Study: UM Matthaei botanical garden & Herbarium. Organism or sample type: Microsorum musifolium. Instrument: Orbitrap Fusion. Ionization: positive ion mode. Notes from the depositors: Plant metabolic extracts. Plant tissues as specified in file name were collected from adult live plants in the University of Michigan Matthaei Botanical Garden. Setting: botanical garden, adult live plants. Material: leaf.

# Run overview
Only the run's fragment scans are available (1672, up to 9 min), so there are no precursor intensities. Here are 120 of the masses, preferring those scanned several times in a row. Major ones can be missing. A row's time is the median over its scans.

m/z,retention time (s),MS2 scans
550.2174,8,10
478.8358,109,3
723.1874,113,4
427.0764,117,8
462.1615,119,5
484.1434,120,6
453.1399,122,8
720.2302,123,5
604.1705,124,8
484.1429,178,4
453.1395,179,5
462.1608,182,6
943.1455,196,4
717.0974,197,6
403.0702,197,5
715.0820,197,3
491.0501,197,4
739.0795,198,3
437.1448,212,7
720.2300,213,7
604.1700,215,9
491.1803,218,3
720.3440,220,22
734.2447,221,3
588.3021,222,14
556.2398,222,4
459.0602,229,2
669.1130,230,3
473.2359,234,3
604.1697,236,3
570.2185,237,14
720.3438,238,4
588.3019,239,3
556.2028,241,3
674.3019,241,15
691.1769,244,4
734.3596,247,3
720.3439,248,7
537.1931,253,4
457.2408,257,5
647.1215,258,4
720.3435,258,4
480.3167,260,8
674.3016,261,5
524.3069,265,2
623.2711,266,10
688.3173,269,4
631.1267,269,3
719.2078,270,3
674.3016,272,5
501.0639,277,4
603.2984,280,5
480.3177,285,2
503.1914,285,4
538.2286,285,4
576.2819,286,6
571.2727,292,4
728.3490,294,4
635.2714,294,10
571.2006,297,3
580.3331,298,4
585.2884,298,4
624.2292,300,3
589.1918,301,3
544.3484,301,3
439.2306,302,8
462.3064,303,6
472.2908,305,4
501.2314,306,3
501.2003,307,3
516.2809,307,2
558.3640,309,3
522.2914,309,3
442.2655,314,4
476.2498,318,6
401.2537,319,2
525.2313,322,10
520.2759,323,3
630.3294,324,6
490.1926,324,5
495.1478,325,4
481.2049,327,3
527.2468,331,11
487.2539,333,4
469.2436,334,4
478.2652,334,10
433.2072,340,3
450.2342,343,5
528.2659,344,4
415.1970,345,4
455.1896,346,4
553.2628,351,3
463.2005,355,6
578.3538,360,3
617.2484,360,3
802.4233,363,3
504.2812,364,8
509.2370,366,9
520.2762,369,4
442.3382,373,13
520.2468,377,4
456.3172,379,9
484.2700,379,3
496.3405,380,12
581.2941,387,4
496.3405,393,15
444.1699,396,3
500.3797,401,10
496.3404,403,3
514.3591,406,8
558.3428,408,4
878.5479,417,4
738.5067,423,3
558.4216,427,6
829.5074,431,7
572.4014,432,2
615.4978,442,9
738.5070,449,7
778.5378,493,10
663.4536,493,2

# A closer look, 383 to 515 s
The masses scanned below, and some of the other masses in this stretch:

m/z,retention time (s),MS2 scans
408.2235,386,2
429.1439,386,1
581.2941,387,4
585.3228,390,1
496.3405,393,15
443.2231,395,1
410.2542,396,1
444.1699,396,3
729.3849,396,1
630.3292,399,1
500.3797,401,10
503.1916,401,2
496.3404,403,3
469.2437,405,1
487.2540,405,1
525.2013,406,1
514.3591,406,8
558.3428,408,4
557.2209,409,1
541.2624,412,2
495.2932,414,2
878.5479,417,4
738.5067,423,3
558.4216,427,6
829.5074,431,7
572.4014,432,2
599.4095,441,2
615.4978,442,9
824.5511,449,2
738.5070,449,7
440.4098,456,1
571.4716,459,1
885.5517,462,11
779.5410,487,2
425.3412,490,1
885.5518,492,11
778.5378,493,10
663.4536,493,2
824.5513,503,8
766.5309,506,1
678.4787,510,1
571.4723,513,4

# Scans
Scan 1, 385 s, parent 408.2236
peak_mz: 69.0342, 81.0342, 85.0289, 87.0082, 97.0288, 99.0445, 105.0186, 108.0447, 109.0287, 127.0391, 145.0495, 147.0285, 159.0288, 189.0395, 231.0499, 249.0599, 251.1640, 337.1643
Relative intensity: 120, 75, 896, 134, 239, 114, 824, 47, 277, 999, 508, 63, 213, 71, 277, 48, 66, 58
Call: Ion C18H34NO9+, likely [M+NH4]+ of C18H30O9; structure open. (p = 0.99).
Assigned peaks: 69.0342 = C4H5O+; 81.0342 = C5H5O+; 85.0289 = C4H5O2+; 87.0082 = C3H3O3+; 97.0288 = C5H5O2+; 99.0445 = C5H7O2+; 105.0186 = C3H5O4+; 109.0287 = C6H5O2+; 127.0391 = C6H7O3+; 145.0495 = C6H9O4+; 147.0285 = C5H7O5+; 159.0288 = C6H7O5+; 189.0395 = C7H9O6+; 249.0599 = C9H13O8+; 251.1640 = C15H23O3+; 337.1643 = C18H25O6+

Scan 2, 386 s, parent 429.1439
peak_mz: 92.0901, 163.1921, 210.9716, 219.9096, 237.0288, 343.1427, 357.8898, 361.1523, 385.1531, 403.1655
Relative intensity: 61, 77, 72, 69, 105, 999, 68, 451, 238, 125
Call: Precursor loses CO2 to 385.1531, C3H2O3 to 343.1427. No confident formula. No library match.

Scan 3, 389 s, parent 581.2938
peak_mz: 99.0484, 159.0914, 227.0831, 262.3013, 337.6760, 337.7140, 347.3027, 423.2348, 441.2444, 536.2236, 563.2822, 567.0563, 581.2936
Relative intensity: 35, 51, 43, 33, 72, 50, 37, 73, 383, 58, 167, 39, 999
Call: Best ion formula, uncertain: C28H46NaO11+. (p = 0.52).
Assigned peaks: 423.2348 = C21H36NaO7+; 441.2444 = C21H38NaO8+; 563.2822 = C28H44NaO10+ (H2O lost); 581.2936 = precursor

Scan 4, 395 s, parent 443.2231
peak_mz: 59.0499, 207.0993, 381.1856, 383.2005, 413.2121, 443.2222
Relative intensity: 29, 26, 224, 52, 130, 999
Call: Best ion formula, uncertain: C16H32N6NaO7+. (p = 0.66).
Assigned peaks: 59.0499 = C3H7O+; 381.1856 = C14H26N6NaO5+ (C2H6O2 lost); 383.2005 = C14H28N6NaO5+ (C2H4O2 lost); 413.2121 = C15H30N6NaO6+ (CH2O lost); 443.2222 = precursor

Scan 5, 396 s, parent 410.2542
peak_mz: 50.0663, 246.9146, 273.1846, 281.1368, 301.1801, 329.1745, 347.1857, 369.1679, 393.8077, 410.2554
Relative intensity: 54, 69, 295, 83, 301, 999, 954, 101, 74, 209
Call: Best ion formula, uncertain: C22H36NO6+. (p = 0.90).
Assigned peaks: 273.1846 = C18H25O2+; 301.1801 = C19H25O3+; 329.1745 = C20H25O4+; 347.1857 = C20H27O5+; 410.2554 = precursor

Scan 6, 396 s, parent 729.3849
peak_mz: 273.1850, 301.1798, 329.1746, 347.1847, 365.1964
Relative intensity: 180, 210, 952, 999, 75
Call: Ion formula C40H57O12+; adduct and structure open. (p = 0.91).
Assigned peaks: 273.1850 = C18H25O2+; 301.1798 = C19H25O3+; 329.1746 = C20H25O4+; 347.1847 = C20H27O5+; 365.1964 = C20H29O6+

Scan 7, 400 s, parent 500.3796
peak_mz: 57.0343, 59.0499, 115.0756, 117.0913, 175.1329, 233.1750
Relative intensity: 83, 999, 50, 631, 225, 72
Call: Likely PPG (8), CC(O)COC(C)COC(C)COC(C)COC(C)COC(C)COC(C)COC(C)CO (C24H50O9, [M+NH4]+). (p = 0.72).
Assigned peaks: 57.0343 = C3H5O+; 59.0499 = C3H7O+; 115.0756 = C6H11O2+; 117.0913 = C6H13O2+; 175.1329 = C9H19O3+; 233.1750 = C12H25O4+
Ranked candidates for C24H50O9 [M+NH4]+: PPG (8), CC(O)COC(C)COC(C)COC(C)COC(C)COC(C)COC(C)COC(C)CO: 0.72; CC(O)COC(C)COC(C)COC(C)COCC(C)OCC(C)OCC(C)OCC(C)O: 0.06; something else: 0.22

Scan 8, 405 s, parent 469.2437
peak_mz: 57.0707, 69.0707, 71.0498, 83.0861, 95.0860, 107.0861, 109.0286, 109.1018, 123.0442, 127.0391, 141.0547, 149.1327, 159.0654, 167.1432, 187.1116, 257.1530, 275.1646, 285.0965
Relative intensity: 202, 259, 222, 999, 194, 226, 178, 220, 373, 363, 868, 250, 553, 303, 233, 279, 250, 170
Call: Best ion formula, uncertain: C24H37O9+. (p = 0.59).
Assigned peaks: 57.0707 = C4H9+; 69.0707 = C5H9+; 71.0498 = C4H7O+; 83.0861 = C6H11+; 95.0860 = C7H11+; 107.0861 = C8H11+; 109.0286 = C6H5O2+; 109.1018 = C8H13+; 123.0442 = C7H7O2+; 127.0391 = C6H7O3+; 141.0547 = C7H9O3+; 149.1327 = C11H17+; 159.0654 = C7H11O4+; 167.1432 = C11H19O+; 187.1116 = C13H15O+; 257.1530 = C17H21O2+; 275.1646 = C17H23O3+; 285.0965 = C13H17O7+

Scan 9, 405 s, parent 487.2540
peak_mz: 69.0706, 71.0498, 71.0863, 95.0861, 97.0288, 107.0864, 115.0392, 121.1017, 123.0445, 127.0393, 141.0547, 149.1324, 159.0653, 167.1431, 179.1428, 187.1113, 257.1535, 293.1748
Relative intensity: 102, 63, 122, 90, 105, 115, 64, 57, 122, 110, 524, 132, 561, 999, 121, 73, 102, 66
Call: Best ion formula, uncertain: C24H39O10+. (p = 0.60).
Assigned peaks: 69.0706 = C5H9+; 71.0498 = C4H7O+; 71.0863 = C5H11+; 95.0861 = C7H11+; 97.0288 = C5H5O2+; 107.0864 = C8H11+; 115.0392 = C5H7O3+; 121.1017 = C9H13+; 123.0445 = C7H7O2+; 127.0393 = C6H7O3+; 141.0547 = C7H9O3+; 149.1324 = C11H17+; 159.0653 = C7H11O4+; 167.1431 = C11H19O+; 179.1428 = C12H19O+; 187.1113 = C13H15O+; 257.1535 = C17H21O2+; 293.1748 = C17H25O4+

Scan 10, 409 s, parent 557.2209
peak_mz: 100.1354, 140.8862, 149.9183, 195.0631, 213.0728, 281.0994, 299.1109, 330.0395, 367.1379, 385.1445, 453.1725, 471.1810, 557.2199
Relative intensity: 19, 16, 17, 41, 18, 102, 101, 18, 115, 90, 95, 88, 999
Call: Likely CC(O)CC(=O)OC(C)CC(=O)OC(C)CC(=O)OC(C)CC(=O)OC(C)CC(=O)OC(C)CC(=O)O (C24H38O13, [M+Na]+). (p = 0.79).
Assigned peaks: 195.0631 = C8H12NaO4+; 213.0728 = C8H14NaO5+; 281.0994 = C12H18NaO6+; 299.1109 = C12H20NaO7+; 453.1725 = C20H30NaO10+; 557.2199 = precursor
Ranked candidates for C24H38O13 [M+Na]+: CC(O)CC(=O)OC(C)CC(=O)OC(C)CC(=O)OC(C)CC(=O)OC(C)CC(=O)OC(C)CC(=O)O: 0.79; something else: 0.21

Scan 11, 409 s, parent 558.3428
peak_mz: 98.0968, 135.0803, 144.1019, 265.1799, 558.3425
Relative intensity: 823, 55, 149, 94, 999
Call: Ion formula C32H48NO7+; adduct and structure open. (p = 0.99).
Assigned peaks: 98.0968 = C6H12N+; 135.0803 = C9H11O+; 144.1019 = C7H14NO2+; 265.1799 = C16H25O3+; 558.3425 = precursor

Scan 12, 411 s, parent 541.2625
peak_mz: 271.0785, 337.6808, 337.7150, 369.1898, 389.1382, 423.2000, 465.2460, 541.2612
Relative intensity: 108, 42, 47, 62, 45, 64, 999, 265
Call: Ion C25H42NaO11+, likely [M+Na]+ of C25H42O11; structure open. (p = 0.71).
Assigned peaks: 271.0785 = C10H16NaO7+; 465.2460 = C23H38NaO8+ (C2H4O3 lost); 541.2612 = precursor

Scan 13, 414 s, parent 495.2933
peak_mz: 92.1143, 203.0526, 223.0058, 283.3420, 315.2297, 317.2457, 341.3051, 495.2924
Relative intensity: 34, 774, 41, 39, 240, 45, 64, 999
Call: Ion C25H44NaO8+, likely [M+Na]+ of C25H44O8; structure open. (p = 0.95).
Assigned peaks: 203.0526 = C6H12NaO6+; 315.2297 = C19H32NaO2+; 317.2457 = C19H34NaO2+; 341.3051 = C21H41O3+; 495.2924 = precursor

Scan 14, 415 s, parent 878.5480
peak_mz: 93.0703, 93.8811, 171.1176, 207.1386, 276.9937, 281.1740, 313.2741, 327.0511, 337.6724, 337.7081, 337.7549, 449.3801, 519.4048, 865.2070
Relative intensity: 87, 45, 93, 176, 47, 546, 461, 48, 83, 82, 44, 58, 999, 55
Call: Low-mass fragments fit 171.1176 C13H15+, 93.0703 C7H9+. No confident formula. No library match.

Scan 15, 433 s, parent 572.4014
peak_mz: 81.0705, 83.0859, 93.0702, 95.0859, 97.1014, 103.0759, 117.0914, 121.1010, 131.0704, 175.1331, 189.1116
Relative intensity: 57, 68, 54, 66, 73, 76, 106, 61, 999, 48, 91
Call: Ion C27H58NO11+, likely [M+NH4]+ of C27H54O11; structure open. (p = 0.94).
Assigned peaks: 81.0705 = C6H9+; 83.0859 = C6H11+; 93.0702 = C7H9+; 95.0859 = C7H11+; 97.1014 = C7H13+; 103.0759 = C5H11O2+; 117.0914 = C6H13O2+; 121.1010 = C9H13+; 131.0704 = C6H11O3+; 175.1331 = C9H19O3+; 189.1116 = C9H17O4+
Ranked candidates for C27H54O11 [M+NH4]+: CC(O)COC(C)COC(C)COC(C)COC(C)COC(C)COC(C)COC(C)COC(C)C(=O)O (in silico): 0.21; CC(O)COC(C)COC(C)COC(C)C(=O)OC(C)COC(C)COC(C)COC(C)COC(C)CO: 0.06; CC(O)COC(C)COC(C)COC(C)COC(C)COC(C)COC(C)COC(C)COCCC(=O)O: 0.04; something else: 0.69

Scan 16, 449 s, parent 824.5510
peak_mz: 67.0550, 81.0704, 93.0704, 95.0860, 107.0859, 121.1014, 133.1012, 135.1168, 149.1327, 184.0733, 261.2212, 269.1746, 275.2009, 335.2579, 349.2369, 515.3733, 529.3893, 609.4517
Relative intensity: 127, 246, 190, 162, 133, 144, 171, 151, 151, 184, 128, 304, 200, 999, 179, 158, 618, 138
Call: Low-mass fragments fit 149.1327 C11H17+, 135.1168 C10H15+, 133.1012 C10H13+, 121.1014 C9H13+, 107.0859 C8H11+, 95.0860 C7H11+, 93.0704 C7H9+, 81.0704 C6H9+. No confident formula. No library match.

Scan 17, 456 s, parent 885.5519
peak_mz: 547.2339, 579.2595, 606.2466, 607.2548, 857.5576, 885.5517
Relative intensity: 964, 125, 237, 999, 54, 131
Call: [M+H]+ of C55H72N4O6; a weak lead is Pheophytin-b, C=Cc1c(C)c2cc3nc(c4c5[nH]c(cc6nc(cc1[nH]2)C(C=O)=C6CC)c(C)c5C(=O)C4C(=O)OC)C(CCC(=O)OCC=C(C)CCCC(C)CCCC(C)CCCC(C)C)C3C or something close to it. (p = 0.67).
Assigned peaks: 547.2339 = C33H31N4O4+; 579.2595 = C34H35N4O5+; 606.2466 = C35H34N4O6+•; 607.2548 = C35H35N4O6+; 857.5576 = C54H73N4O5+ (CO lost); 885.5517 = precursor

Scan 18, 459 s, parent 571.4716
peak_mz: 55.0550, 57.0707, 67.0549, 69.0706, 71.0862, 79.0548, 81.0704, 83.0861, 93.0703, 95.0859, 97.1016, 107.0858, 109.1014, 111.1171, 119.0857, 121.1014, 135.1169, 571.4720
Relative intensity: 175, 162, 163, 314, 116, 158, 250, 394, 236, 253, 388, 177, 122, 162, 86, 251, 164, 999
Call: Best ion formula, uncertain: C37H63O4+.
Assigned peaks: 55.0550 = C4H7+; 57.0707 = C4H9+; 67.0549 = C5H7+; 69.0706 = C5H9+; 71.0862 = C5H11+; 79.0548 = C6H7+; 81.0704 = C6H9+; 83.0861 = C6H11+; 93.0703 = C7H9+; 95.0859 = C7H11+; 97.1016 = C7H13+; 107.0858 = C8H11+; 109.1014 = C8H13+; 111.1171 = C8H15+; 119.0857 = C9H11+; 121.1014 = C9H13+; 135.1169 = C10H15+; 571.4720 = precursor

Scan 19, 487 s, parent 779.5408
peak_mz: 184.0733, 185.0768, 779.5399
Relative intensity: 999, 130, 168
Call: Likely the lipid PC 36:6 (C44H76NO8P, [M+H]+). What was isolated is the M+1 isotope of that ion. (p = 0.87)

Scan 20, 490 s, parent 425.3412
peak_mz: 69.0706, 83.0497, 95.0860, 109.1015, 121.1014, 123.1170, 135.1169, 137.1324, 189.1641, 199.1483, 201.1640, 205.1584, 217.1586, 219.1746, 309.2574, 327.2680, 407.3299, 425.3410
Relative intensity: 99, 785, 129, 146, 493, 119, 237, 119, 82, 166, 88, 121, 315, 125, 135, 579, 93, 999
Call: Ion C29H45O2+, likely [M+H]+ of C29H44O2; structure open. (p = 0.85).
Assigned peaks: 69.0706 = C5H9+; 83.0497 = C5H7O+; 95.0860 = C7H11+; 109.1015 = C8H13+; 121.1014 = C9H13+; 123.1170 = C9H15+; 135.1169 = C10H15+; 137.1324 = C10H17+; 189.1641 = C14H21+; 199.1483 = C15H19+; 201.1640 = C15H21+; 205.1584 = C14H21O+; 217.1586 = C15H21O+; 219.1746 = C15H23O+; 309.2574 = C23H33+; 327.2680 = C23H35O+ (C6H10O lost); 407.3299 = C29H43O+ (H2O lost); 425.3410 = precursor
Ranked candidates for C29H44O2 [M+H]+: CC(C)=CC(=O)CC(C)C1CCC2C3=C(CCC21C)C1(C)CCC(=O)C(C)(C)C1CC3 (in silico): 0.14; CC(C)=CC(=O)CC(C)C1CCC2(C)C3CCC4C(C)C(=O)CCC45CC35CCC12C: 0.13; something else: 0.73

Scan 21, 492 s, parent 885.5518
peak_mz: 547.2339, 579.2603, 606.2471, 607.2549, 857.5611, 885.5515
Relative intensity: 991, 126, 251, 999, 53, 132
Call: [M+H]+ of C55H72N4O6; a weak lead is Pheophytin-b, C=Cc1c(C)c2cc3nc(c4c5[nH]c(cc6nc(cc1[nH]2)C(C=O)=C6CC)c(C)c5C(=O)C4C(=O)OC)C(CCC(=O)OCC=C(C)CCCC(C)CCCC(C)CCCC(C)C)C3C or something close to it. (p = 0.67).
Assigned peaks: 547.2339 = C33H31N4O4+; 579.2603 = C34H35N4O5+; 606.2471 = C35H34N4O6+•; 607.2549 = C35H35N4O6+; 857.5611 = C54H73N4O5+ (CO lost); 885.5515 = precursor

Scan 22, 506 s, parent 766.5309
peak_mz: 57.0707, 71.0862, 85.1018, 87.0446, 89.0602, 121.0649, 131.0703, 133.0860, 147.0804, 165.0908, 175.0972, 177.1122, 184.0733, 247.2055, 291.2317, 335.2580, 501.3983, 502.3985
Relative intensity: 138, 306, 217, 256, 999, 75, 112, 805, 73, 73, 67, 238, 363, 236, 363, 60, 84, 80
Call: Low-mass fragments fit 133.0860 C6H13O3+, 131.0703 C6H11O3+, 121.0649 C8H9O+, 89.0602 C4H9O2+, 87.0446 C4H7O2+, 85.1018 C6H13+, 71.0862 C5H11+. Possible markers: 133.0860 (polyethylene glycol unit), 89.0602 (polyethylene glycol unit). No confident formula. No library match.

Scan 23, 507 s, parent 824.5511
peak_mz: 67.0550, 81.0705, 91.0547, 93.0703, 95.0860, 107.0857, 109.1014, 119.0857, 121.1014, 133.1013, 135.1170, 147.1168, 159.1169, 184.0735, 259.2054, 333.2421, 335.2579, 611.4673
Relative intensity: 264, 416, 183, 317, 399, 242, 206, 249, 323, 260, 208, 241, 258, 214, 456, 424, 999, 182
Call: Best ion formula, uncertain: C45H78NO12+. Another ion of the same compound would help confirm this. (p = 0.77).
Assigned peaks: 67.0550 = C5H7+; 81.0705 = C6H9+; 91.0547 = C7H7+; 93.0703 = C7H9+; 95.0860 = C7H11+; 107.0857 = C8H11+; 109.1014 = C8H13+; 119.0857 = C9H11+; 121.1014 = C9H13+; 133.1013 = C10H13+; 135.1170 = C10H15+; 147.1168 = C11H15+; 159.1169 = C12H15+; 259.2054 = C18H27O+; 333.2421 = C21H33O3+; 335.2579 = C21H35O3+; 611.4673 = C39H63O5+

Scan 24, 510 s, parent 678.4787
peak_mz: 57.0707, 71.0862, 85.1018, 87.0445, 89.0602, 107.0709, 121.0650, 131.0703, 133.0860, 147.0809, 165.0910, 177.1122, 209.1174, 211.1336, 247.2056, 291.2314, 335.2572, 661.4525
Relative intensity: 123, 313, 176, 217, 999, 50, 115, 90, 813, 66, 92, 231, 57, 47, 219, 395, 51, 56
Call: Ion C35H68NO11+, likely [M+NH4]+ of C35H64O11; structure open. (p = 0.97). Class: Phenol ethers.
Assigned peaks: 57.0707 = C4H9+; 71.0862 = C5H11+; 85.1018 = C6H13+; 87.0445 = C4H7O2+; 89.0602 = C4H9O2+; 107.0709 = C4H11O3+; 121.0650 = C8H9O+; 131.0703 = C6H11O3+; 133.0860 = C6H13O3+; 147.0809 = C10H11O+; 165.0910 = C10H13O2+; 177.1122 = C8H17O4+; 209.1174 = C12H17O3+; 211.1336 = C12H19O3+; 247.2056 = C17H27O+; 291.2314 = C19H31O2+; 335.2572 = C21H35O3+; 661.4525 = C35H65O11+ (NH3 lost)
Ranked candidates for C35H64O11 [M+NH4]+: CCCCCCCCCc1ccc(OCCOCCOCCOCCOCCOCCOCCOCCOCCOCCO)cc1: 0.29; CCCCCCC(C)(C)c1ccc(OCCOCCOCCOCCOCCOCCOCCOCCOCCOCCO)cc1: 0.14; CC(C)C(C)CC(C)(C)c1ccc(OCCOCCOCCOCCOCCOCCOCCOCCOCCOCCO)cc1: 0.06; CC(C)CCCCCCc1ccc(OCCOCCOCCOCCOCCOCCOCCOCCOCCOCCO)cc1: 0.03; something else: 0.48

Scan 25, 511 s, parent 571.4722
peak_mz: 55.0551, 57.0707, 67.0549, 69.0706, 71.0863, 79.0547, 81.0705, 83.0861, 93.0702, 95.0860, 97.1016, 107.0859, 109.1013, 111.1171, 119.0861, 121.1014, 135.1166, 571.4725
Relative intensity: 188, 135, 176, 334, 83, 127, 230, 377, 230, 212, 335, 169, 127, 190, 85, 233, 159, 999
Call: Best ion formula, uncertain: C37H63O4+.
Assigned peaks: 55.0551 = C4H7+; 57.0707 = C4H9+; 67.0549 = C5H7+; 69.0706 = C5H9+; 71.0863 = C5H11+; 79.0547 = C6H7+; 81.0705 = C6H9+; 83.0861 = C6H11+; 93.0702 = C7H9+; 95.0860 = C7H11+; 97.1016 = C7H13+; 107.0859 = C8H11+; 109.1013 = C8H13+; 111.1171 = C8H15+; 119.0861 = C9H11+; 121.1014 = C9H13+; 135.1166 = C10H15+; 571.4725 = precursor

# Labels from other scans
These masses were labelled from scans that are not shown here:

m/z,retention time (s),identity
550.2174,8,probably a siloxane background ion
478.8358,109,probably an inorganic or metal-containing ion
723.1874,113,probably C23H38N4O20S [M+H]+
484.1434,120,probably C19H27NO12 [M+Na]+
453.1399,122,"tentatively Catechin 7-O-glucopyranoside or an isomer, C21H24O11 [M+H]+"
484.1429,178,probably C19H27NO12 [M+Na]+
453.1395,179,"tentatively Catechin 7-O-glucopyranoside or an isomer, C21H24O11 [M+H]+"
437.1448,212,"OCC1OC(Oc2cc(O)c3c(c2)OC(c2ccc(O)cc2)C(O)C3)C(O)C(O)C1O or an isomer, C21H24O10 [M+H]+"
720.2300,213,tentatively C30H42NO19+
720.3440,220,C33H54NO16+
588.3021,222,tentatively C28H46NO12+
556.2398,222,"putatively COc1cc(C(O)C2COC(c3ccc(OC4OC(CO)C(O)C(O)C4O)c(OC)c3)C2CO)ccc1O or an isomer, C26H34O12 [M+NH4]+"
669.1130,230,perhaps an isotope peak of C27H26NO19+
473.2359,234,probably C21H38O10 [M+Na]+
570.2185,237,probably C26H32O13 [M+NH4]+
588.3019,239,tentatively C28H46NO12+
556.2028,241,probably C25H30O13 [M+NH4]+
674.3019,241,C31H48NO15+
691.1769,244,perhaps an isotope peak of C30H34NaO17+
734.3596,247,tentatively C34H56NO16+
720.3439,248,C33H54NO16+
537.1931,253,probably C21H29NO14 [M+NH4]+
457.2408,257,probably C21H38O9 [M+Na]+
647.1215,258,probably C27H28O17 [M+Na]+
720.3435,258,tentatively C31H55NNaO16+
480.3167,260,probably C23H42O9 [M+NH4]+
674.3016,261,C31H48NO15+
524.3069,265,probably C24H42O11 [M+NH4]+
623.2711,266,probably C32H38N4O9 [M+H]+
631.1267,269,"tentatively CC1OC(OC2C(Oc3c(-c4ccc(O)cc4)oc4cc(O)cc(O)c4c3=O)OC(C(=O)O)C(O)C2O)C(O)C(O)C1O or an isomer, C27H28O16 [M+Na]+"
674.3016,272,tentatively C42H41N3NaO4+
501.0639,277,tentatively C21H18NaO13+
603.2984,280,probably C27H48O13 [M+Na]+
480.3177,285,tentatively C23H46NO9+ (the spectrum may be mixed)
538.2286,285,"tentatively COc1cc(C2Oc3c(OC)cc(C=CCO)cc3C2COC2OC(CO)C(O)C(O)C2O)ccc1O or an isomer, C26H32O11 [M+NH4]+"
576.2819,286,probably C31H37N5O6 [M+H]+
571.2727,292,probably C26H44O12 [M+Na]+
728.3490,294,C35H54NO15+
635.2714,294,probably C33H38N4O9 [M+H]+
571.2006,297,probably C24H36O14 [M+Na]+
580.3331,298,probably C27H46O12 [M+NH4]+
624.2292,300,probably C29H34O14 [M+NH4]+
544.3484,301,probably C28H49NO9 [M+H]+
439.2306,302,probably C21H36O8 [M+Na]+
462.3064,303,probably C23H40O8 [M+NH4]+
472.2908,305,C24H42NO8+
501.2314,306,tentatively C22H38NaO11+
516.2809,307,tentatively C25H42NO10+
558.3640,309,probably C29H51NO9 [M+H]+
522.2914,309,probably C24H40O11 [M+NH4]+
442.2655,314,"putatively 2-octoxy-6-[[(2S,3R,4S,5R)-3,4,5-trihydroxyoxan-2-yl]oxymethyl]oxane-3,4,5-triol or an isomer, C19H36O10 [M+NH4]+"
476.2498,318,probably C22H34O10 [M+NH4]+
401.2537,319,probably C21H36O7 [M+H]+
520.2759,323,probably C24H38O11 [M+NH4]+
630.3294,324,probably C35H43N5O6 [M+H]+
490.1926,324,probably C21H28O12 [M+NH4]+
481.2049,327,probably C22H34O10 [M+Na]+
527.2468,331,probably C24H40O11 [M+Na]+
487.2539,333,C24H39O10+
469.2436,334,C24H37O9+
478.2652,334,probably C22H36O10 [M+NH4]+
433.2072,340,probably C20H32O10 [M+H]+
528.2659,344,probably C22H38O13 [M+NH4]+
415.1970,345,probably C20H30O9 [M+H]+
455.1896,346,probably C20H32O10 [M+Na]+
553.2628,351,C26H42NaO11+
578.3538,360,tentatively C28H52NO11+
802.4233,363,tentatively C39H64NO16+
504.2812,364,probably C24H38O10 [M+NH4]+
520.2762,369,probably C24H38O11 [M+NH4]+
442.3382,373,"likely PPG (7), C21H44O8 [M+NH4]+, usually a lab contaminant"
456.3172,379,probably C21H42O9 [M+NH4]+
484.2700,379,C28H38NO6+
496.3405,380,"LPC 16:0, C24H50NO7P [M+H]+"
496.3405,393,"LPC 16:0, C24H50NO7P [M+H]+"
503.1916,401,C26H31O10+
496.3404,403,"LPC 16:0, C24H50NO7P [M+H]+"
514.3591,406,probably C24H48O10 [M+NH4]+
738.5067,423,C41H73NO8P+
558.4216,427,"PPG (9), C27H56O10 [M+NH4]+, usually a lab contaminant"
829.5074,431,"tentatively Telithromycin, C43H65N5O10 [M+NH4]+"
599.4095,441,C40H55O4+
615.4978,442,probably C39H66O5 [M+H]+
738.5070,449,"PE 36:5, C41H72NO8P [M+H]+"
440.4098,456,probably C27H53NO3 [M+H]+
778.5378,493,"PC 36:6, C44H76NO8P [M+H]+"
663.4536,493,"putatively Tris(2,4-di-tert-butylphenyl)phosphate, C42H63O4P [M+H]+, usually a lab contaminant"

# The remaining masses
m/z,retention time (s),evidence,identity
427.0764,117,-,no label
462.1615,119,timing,probably [M+H]+ of the molecule that gives 484.1434 (C19H27NO12)
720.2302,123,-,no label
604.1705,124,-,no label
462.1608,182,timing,probably [M+H]+ of the molecule that gives 484.1429 (C19H27NO12)
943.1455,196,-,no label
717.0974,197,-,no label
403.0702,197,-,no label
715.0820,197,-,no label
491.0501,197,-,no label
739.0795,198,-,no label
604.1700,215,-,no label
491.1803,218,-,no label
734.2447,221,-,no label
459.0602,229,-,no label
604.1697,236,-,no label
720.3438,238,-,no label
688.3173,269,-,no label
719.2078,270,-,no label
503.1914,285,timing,probably [M+H-H2O]+ of the molecule that gives 538.2286 (C26H32O11)
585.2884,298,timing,probably [M+Na]+ of the molecule that gives 580.3331 (C27H46O12)
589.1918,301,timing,probably [M+H-H2O]+ of the molecule that gives 624.2292 (C29H34O14)
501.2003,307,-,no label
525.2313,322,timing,probably [M+Na]+ of the molecule that gives 520.2759 (C24H38O11)
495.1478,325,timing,probably [M+Na]+ of the molecule that gives 490.1926 (C21H28O12)
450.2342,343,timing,probably [M+NH4]+ of the molecule that gives 433.2072 (C20H32O10)
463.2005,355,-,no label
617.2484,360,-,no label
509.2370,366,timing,probably [M+Na]+ of the molecule that gives 504.2812 (C24H38O10)
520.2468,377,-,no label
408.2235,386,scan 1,probably C18H30O9 [M+NH4]+
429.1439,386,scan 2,no label
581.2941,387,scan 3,tentatively C28H46NaO11+
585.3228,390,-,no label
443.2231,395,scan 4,tentatively C16H32N6NaO7+
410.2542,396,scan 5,tentatively C22H36NO6+
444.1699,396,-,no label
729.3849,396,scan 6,C40H57O12+
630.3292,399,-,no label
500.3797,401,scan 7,"likely PPG (8), C24H50O9 [M+NH4]+, usually a lab contaminant"
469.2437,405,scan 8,tentatively C24H37O9+
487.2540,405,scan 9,tentatively C24H39O10+
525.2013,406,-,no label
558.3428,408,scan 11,C32H48NO7+
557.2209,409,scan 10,"likely CC(O)CC(=O)OC(C)CC(=O)OC(C)CC(=O)OC(C)CC(=O)OC(C)CC(=O)OC(C)CC(=O)O, C24H38O13 [M+Na]+, usually a lab contaminant"
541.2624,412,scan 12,probably C25H42O11 [M+Na]+
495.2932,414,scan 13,probably C25H44O8 [M+Na]+
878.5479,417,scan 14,no label
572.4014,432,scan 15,probably C27H54O11 [M+NH4]+
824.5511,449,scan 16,no label
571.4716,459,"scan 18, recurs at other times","tentatively C37H63O4+ (perhaps background, or a peak's tail)"
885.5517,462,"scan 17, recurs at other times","tentatively Pheophytin-b or an isomer, C55H72N4O6 [M+H]+ (perhaps background, or a peak's tail)"
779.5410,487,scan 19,perhaps an isotope peak of C44H77NO8P+
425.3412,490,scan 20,probably C29H44O2 [M+H]+
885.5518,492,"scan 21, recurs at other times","tentatively Pheophytin-b or an isomer, C55H72N4O6 [M+H]+ (perhaps background, or a peak's tail)"
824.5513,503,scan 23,tentatively C45H78NO12+
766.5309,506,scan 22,no label
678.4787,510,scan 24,probably C35H64O11 [M+NH4]+
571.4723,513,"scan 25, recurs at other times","tentatively C37H63O4+ (perhaps background, or a peak's tail)"

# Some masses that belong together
- At 120 s, 2 masses probably come from one molecule, C19H27NO12: 484.1434 [M+Na]+ and 462.1615 [M+H]+.
- At 178 s, 2 masses probably come from one molecule, C19H27NO12: 484.1429 [M+Na]+ and 462.1608 [M+H]+.
- At 285 s, 2 masses probably come from one molecule, tentatively COc1cc(C2Oc3c(OC)cc(C=CCO)cc3C2COC2OC(CO)C(O)C(O)C2O)ccc1O or an isomer (C26H32O11): 538.2286 [M+NH4]+ and 503.1914 [M+H-H2O]+.
- At 298 s, 2 masses probably come from one molecule, C27H46O12: 580.3331 [M+NH4]+ and 585.2884 [M+Na]+.
- At 300 s, 2 masses probably come from one molecule, C29H34O14: 624.2292 [M+NH4]+ and 589.1918 [M+H-H2O]+.
- At 323 s, 2 masses probably come from one molecule, C24H38O11: 520.2759 [M+NH4]+ and 525.2313 [M+Na]+.
- At 324 s, 2 masses probably come from one molecule, C21H28O12: 490.1926 [M+NH4]+ and 495.1478 [M+Na]+.
- At 340 s, 2 masses probably come from one molecule, C20H32O10: 433.2072 [M+H]+ and 450.2342 [M+NH4]+.
- At 364 s, 2 masses probably come from one molecule, C24H38O10: 504.2812 [M+NH4]+ and 509.2370 [M+Na]+.